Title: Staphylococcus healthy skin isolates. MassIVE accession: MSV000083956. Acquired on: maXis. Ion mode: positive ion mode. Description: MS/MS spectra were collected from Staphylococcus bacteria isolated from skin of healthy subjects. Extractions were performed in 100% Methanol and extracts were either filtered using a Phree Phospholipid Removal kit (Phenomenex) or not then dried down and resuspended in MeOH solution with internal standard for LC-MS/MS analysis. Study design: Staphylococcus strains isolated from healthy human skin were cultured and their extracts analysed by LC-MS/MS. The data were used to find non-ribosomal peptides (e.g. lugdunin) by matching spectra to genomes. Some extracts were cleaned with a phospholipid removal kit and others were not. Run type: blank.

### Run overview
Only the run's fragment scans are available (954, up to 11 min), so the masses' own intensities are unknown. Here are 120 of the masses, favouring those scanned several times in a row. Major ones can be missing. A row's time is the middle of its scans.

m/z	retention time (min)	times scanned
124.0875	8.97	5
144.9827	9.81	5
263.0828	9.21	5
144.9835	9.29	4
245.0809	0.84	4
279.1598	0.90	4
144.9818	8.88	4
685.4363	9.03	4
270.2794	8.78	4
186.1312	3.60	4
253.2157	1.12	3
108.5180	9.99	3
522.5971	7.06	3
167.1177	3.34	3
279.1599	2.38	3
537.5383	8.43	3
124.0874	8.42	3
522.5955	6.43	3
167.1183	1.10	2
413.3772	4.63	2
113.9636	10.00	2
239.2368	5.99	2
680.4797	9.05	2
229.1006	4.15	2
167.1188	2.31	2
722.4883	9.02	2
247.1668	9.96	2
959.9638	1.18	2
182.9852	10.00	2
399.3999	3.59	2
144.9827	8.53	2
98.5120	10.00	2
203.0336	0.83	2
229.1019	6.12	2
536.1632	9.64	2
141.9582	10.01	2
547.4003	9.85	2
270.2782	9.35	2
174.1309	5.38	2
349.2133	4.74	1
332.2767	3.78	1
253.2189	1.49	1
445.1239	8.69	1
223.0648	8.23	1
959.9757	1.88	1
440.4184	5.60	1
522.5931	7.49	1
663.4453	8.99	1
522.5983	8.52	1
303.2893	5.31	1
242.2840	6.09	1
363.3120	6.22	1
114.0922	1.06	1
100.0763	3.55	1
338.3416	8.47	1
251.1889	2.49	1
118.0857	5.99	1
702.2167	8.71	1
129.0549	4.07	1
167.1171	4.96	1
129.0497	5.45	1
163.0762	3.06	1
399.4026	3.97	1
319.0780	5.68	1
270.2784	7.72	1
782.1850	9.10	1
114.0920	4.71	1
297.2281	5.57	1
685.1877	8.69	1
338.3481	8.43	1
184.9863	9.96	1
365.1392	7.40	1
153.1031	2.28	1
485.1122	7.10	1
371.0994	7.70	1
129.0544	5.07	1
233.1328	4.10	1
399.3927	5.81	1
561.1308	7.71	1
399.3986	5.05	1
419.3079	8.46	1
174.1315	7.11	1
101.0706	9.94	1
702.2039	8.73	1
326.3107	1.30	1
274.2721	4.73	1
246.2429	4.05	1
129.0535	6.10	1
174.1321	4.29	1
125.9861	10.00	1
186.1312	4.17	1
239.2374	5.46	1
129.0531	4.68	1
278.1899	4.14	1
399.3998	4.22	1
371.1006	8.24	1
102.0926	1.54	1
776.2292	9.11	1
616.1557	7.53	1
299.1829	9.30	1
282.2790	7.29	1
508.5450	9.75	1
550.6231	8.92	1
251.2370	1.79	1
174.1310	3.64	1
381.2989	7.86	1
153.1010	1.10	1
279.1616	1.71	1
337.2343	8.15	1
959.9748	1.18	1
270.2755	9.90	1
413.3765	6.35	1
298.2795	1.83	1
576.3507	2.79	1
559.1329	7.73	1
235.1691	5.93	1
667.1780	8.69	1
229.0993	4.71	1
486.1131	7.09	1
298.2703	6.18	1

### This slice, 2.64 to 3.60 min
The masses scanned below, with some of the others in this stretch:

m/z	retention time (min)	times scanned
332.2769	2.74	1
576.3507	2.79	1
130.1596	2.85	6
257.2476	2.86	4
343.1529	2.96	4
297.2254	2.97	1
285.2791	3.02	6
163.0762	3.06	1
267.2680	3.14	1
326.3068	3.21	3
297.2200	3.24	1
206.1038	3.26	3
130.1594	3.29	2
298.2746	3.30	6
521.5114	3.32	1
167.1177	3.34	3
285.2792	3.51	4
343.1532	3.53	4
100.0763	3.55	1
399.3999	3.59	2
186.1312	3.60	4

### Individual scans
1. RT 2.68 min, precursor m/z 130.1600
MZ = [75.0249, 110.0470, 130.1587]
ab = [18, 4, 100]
Tentative composition C8H20N+. A better scan would help confirm this.

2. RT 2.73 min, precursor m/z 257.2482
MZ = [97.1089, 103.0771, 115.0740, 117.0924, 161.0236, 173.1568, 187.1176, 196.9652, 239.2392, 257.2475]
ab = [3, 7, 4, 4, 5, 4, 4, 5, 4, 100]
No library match. No confident formula. Mass differences fit H2O to 239.2392. Small ions: 103.0771 C5H11O2+.

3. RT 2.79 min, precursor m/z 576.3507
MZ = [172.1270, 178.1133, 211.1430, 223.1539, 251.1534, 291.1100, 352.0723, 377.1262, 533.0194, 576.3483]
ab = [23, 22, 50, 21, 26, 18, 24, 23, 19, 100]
Composition C28H46N7O6+; not identified further. A better scan would help confirm this.

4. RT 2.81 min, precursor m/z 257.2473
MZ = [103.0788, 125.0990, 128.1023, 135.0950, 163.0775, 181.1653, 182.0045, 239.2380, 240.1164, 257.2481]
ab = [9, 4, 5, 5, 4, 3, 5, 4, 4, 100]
Tentative composition C16H33O2+.

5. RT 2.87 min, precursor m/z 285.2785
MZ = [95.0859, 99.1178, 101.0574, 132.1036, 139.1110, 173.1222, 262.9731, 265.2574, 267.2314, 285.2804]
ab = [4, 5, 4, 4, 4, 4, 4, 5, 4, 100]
Tentative composition C18H37O2+.

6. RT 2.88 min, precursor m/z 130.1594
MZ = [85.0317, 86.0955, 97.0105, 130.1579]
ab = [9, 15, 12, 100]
Tentative composition C8H20N+.

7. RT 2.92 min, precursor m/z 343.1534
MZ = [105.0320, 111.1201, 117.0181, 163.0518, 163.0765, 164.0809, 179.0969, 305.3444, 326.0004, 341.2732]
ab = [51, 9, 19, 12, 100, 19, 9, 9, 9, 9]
Tentatively Di(propylene glycol) dibenzoate, CC(COCC(C)OC(=O)c1ccccc1)OC(=O)c1ccccc1 (C20H22O5, [M+H]+).
Chance of each structure for C20H22O5 [M+H]+:
  Di(propylene glycol) dibenzoate, CC(COCC(C)OC(=O)c1ccccc1)OC(=O)c1ccccc1 0.57
  3-(3-benzoyloxypropoxy)propyl benzoate, O=C(OCCCOCCCOC(=O)c1ccccc1)c1ccccc1 0.11
  2-(2-benzoyloxypropoxy)propyl benzoate, CC(COC(=O)c1ccccc1)OCC(C)OC(=O)c1ccccc1 0.10
  none of these 0.22
Annotated peaks:
  m/z 105.0320 C7H5O+
  m/z 117.0181 C4H5O4+
  m/z 163.0765 C10H11O2+

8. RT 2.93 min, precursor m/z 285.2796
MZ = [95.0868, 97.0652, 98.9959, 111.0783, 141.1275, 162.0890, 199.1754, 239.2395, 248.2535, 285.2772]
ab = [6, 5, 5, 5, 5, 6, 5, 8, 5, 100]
Tentative composition C18H37O2+. A better scan would help confirm this.

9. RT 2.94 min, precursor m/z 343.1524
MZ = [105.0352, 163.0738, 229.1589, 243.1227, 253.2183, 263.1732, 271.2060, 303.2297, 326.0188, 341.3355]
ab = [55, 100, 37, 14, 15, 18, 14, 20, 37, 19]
Tentatively Di(propylene glycol) dibenzoate, CC(COCC(C)OC(=O)c1ccccc1)OC(=O)c1ccccc1 or a related isomer (C20H22O5, [M+H]+).

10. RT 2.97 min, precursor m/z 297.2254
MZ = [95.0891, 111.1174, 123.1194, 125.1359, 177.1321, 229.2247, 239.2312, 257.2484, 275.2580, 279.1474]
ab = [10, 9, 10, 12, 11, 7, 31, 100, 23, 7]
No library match. No confident formula. Small ions: 111.1174 C8H15+.

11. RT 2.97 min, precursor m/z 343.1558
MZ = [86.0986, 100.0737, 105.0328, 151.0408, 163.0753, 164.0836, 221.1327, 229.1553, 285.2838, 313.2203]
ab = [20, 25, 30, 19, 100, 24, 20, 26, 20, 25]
Tentatively Di(propylene glycol) dibenzoate, CC(COCC(C)OC(=O)c1ccccc1)OC(=O)c1ccccc1 or a related isomer (C20H22O5, [M+H]+). Some main peaks are unassigned, so the spectrum may be mixed.

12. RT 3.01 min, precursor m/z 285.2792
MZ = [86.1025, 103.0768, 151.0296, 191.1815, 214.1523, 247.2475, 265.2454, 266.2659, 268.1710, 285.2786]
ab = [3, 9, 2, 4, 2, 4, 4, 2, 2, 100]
Tentative composition C18H37O2+.

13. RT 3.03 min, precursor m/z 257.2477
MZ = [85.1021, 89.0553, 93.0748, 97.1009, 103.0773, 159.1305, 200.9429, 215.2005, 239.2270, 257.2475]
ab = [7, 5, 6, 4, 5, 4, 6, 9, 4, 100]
Tentative composition C16H33O2+.

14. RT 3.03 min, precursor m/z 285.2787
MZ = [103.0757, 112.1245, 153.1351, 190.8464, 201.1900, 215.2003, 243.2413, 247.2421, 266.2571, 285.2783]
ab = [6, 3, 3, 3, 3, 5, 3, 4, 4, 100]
Tentative composition C18H37O2+.

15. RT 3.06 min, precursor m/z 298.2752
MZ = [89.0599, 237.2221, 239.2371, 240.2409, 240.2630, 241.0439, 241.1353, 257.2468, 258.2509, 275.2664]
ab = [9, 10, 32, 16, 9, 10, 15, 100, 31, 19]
Tentative composition C18H36NO2+.
Annotated peaks:
  m/z 237.2221 C16H29O+
  m/z 239.2371 C16H31O+
  m/z 257.2468 C16H33O2+

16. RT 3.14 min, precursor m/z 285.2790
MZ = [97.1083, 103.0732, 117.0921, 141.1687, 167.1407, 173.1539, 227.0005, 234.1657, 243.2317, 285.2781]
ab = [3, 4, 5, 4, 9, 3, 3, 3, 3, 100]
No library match. No confident formula. Mass differences fit C3H6 to 243.2317.

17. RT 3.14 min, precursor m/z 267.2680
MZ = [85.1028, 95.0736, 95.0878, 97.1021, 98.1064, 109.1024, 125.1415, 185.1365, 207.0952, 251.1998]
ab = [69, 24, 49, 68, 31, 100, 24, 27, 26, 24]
Composition C18H35O+; not identified further. Some main peaks are unassigned, so the spectrum may be mixed.

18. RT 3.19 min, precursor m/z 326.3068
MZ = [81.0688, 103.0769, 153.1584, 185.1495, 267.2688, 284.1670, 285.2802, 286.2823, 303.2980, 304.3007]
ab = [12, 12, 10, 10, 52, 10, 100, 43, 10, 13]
Tentative composition C20H40NO2+.
Annotated peaks:
  m/z 81.0688 C6H9+
  m/z 103.0769 C5H11O2+
  m/z 267.2688 C18H35O+
  m/z 285.2802 C18H37O2+

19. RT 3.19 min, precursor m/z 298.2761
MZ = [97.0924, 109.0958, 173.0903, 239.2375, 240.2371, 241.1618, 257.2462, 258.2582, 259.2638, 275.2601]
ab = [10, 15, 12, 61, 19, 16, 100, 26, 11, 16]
Tentative composition C18H36NO2+. A better scan would help confirm this.
Annotated peaks:
  m/z 239.2375 C16H31O+
  m/z 257.2462 C16H33O2+

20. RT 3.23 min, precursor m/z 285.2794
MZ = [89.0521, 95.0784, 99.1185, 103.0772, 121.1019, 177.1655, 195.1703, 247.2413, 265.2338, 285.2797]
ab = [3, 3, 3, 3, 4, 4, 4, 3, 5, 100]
Tentative composition C18H37O2+. A better scan would help confirm this.

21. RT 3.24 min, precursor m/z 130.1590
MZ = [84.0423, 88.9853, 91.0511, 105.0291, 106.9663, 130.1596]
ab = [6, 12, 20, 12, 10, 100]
Tentative composition C8H20N+. A better scan would help confirm this.

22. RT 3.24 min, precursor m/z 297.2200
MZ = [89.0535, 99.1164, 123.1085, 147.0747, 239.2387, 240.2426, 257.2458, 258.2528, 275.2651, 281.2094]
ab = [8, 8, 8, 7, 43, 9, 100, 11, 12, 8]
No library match. No confident formula. Small ions: 99.1164 C7H15+.

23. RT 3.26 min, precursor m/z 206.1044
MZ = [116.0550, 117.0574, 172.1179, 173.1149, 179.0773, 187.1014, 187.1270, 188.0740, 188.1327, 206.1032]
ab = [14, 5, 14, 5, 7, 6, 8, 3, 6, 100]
Tentative composition C9H20NS2+. A better scan would help confirm this.

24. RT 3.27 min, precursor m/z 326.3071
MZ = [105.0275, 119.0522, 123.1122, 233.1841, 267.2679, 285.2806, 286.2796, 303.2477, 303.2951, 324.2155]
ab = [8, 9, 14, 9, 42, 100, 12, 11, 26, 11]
Tentative composition C20H40NO2+.
Annotated peaks:
  m/z 267.2679 C18H35O+
  m/z 285.2806 C18H37O2+

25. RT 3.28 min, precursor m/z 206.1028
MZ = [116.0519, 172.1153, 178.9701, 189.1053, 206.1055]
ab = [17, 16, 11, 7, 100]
C9H20NS2+; most likely C9H19NS2 as [M+H]+. No structure assigned. Class: Thioureas.
Chance of each structure for C9H19NS2 [M+H]+:
  dibutyldithiocarbamic acid, CCCCN(CCCC)C(=S)S 0.30
  bis(2-methylpropyl)carbamodithioic acid, CC(C)CN(CC(C)C)C(=S)S 0.12
  none of these 0.58
Annotated peaks:
  m/z 116.0519 C5H10NS+
  m/z 172.1153 C9H18NS+

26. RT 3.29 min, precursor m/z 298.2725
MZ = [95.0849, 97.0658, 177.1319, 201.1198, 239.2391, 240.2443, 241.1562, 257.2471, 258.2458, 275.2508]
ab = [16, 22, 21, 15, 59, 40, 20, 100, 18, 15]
Composition C18H36NO2+; not identified further.
Annotated peaks:
  m/z 95.0849 C7H11+
  m/z 97.0658 C6H9O+
  m/z 239.2391 C16H31O+
  m/z 257.2471 C16H33O2+

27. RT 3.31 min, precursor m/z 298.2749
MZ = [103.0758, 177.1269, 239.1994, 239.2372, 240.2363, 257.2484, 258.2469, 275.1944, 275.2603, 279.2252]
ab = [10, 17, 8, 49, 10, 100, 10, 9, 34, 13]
Tentative composition C18H36NO2+.
Annotated peaks:
  m/z 103.0758 C5H11O2+
  m/z 239.1994 C15H27O2+
  m/z 239.2372 C16H31O+
  m/z 257.2484 C16H33O2+

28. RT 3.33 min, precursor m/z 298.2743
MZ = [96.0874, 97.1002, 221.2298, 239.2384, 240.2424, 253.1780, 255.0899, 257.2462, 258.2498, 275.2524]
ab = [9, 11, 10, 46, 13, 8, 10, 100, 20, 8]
Tentative composition C18H36NO2+.
Annotated peaks:
  m/z 97.1002 C7H13+
  m/z 239.2384 C16H31O+
  m/z 257.2462 C16H33O2+

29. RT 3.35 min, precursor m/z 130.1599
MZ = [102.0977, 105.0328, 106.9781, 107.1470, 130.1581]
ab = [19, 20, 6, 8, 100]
Tentative composition C8H20N+. A better scan would help confirm this.

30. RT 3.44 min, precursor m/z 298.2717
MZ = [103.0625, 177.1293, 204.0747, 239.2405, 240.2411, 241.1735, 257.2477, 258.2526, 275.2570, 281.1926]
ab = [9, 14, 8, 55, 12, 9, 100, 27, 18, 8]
Tentative composition C18H36NO2+.

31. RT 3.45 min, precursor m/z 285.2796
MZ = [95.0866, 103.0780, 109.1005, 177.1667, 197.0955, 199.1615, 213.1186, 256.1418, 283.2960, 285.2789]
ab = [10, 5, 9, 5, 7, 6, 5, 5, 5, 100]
Composition C18H37O2+; not identified further. A better scan would help confirm this.

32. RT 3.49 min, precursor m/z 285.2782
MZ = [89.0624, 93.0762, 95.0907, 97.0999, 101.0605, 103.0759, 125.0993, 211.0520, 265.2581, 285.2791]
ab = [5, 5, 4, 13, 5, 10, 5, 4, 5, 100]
Composition C18H37O2+; not identified further.

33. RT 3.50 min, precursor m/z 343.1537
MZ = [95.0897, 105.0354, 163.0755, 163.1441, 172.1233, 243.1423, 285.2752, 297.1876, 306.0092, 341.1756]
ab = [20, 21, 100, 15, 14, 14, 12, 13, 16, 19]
Tentatively Di(propylene glycol) dibenzoate, CC(COCC(C)OC(=O)c1ccccc1)OC(=O)c1ccccc1 (C20H22O5, [M+H]+). Some main peaks are unassigned, so the spectrum may be mixed.

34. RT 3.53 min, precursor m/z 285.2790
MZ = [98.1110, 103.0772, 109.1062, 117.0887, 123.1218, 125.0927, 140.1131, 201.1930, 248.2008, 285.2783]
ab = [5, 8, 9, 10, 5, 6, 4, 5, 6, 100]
Composition C18H37O2+; not identified further. A better scan would help confirm this.

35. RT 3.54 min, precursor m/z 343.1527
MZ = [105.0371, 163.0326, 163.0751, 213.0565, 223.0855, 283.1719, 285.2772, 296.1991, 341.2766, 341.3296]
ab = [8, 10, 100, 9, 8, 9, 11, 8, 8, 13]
Likely Di(propylene glycol) dibenzoate, CC(COCC(C)OC(=O)c1ccccc1)OC(=O)c1ccccc1 (C20H22O5, [M+H]+).
Chance of each structure for C20H22O5 [M+H]+:
  Di(propylene glycol) dibenzoate, CC(COCC(C)OC(=O)c1ccccc1)OC(=O)c1ccccc1 0.83
  none of these 0.17
Annotated peaks:
  m/z 163.0751 C10H11O2+ (*CC(C)OC(=O)c1ccccc1)
  m/z 213.0565 C13H9O3+

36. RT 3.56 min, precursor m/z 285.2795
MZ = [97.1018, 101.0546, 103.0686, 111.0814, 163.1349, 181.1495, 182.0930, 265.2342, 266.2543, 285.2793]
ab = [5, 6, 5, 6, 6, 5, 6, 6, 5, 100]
Composition C18H37O2+; not identified further. A better scan would help confirm this.

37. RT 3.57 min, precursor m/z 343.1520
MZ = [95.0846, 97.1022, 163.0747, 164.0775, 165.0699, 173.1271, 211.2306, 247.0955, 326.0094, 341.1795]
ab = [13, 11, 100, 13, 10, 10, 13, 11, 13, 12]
Tentatively Di(propylene glycol) dibenzoate, CC(COCC(C)OC(=O)c1ccccc1)OC(=O)c1ccccc1 or a related isomer (C20H22O5, [M+H]+).
Chance of each structure for C20H22O5 [M+H]+:
  Di(propylene glycol) dibenzoate, CC(COCC(C)OC(=O)c1ccccc1)OC(=O)c1ccccc1 0.43
  none of these 0.57
Annotated peaks:
  m/z 95.0846 C7H11+
  m/z 97.1022 C7H13+
  m/z 163.0747 C10H11O2+
  m/z 165.0699 C13H9+
  m/z 247.0955 C14H15O4+

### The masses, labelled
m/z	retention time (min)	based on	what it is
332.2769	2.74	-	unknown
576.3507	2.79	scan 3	probably C28H46N7O6+
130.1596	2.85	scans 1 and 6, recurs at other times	tentatively C8H20N+ (perhaps background, or a peak's tail)
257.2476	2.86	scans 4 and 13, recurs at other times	tentatively C16H33O2+ (perhaps background, or a peak's tail)
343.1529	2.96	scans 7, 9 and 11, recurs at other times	tentatively Di(propylene glycol) dibenzoate, C20H22O5 [M+H]+, usually a lab contaminant (perhaps background, or a peak's tail)
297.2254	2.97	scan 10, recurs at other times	unknown (perhaps background, or a peak's tail)
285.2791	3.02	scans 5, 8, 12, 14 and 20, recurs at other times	tentatively C18H37O2+ (perhaps background, or a peak's tail)
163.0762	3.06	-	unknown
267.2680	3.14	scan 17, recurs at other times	probably C18H35O+ (the spectrum may be mixed) (perhaps background, or a peak's tail)
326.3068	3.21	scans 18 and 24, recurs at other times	tentatively C20H40NO2+ (perhaps background, or a peak's tail)
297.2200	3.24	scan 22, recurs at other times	unknown (perhaps background, or a peak's tail)
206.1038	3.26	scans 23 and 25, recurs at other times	probably C9H19NS2 [M+H]+ (perhaps background, or a peak's tail)
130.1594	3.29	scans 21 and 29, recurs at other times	tentatively C8H20N+ (perhaps background, or a peak's tail)
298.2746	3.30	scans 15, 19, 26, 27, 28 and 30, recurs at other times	tentatively C18H36NO2+ (perhaps background, or a peak's tail)
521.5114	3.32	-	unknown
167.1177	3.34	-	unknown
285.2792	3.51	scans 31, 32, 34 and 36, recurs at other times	probably C18H37O2+ (perhaps background, or a peak's tail)
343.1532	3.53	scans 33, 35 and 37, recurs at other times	likely Di(propylene glycol) dibenzoate, C20H22O5 [M+H]+, usually a lab contaminant (perhaps background, or a peak's tail)
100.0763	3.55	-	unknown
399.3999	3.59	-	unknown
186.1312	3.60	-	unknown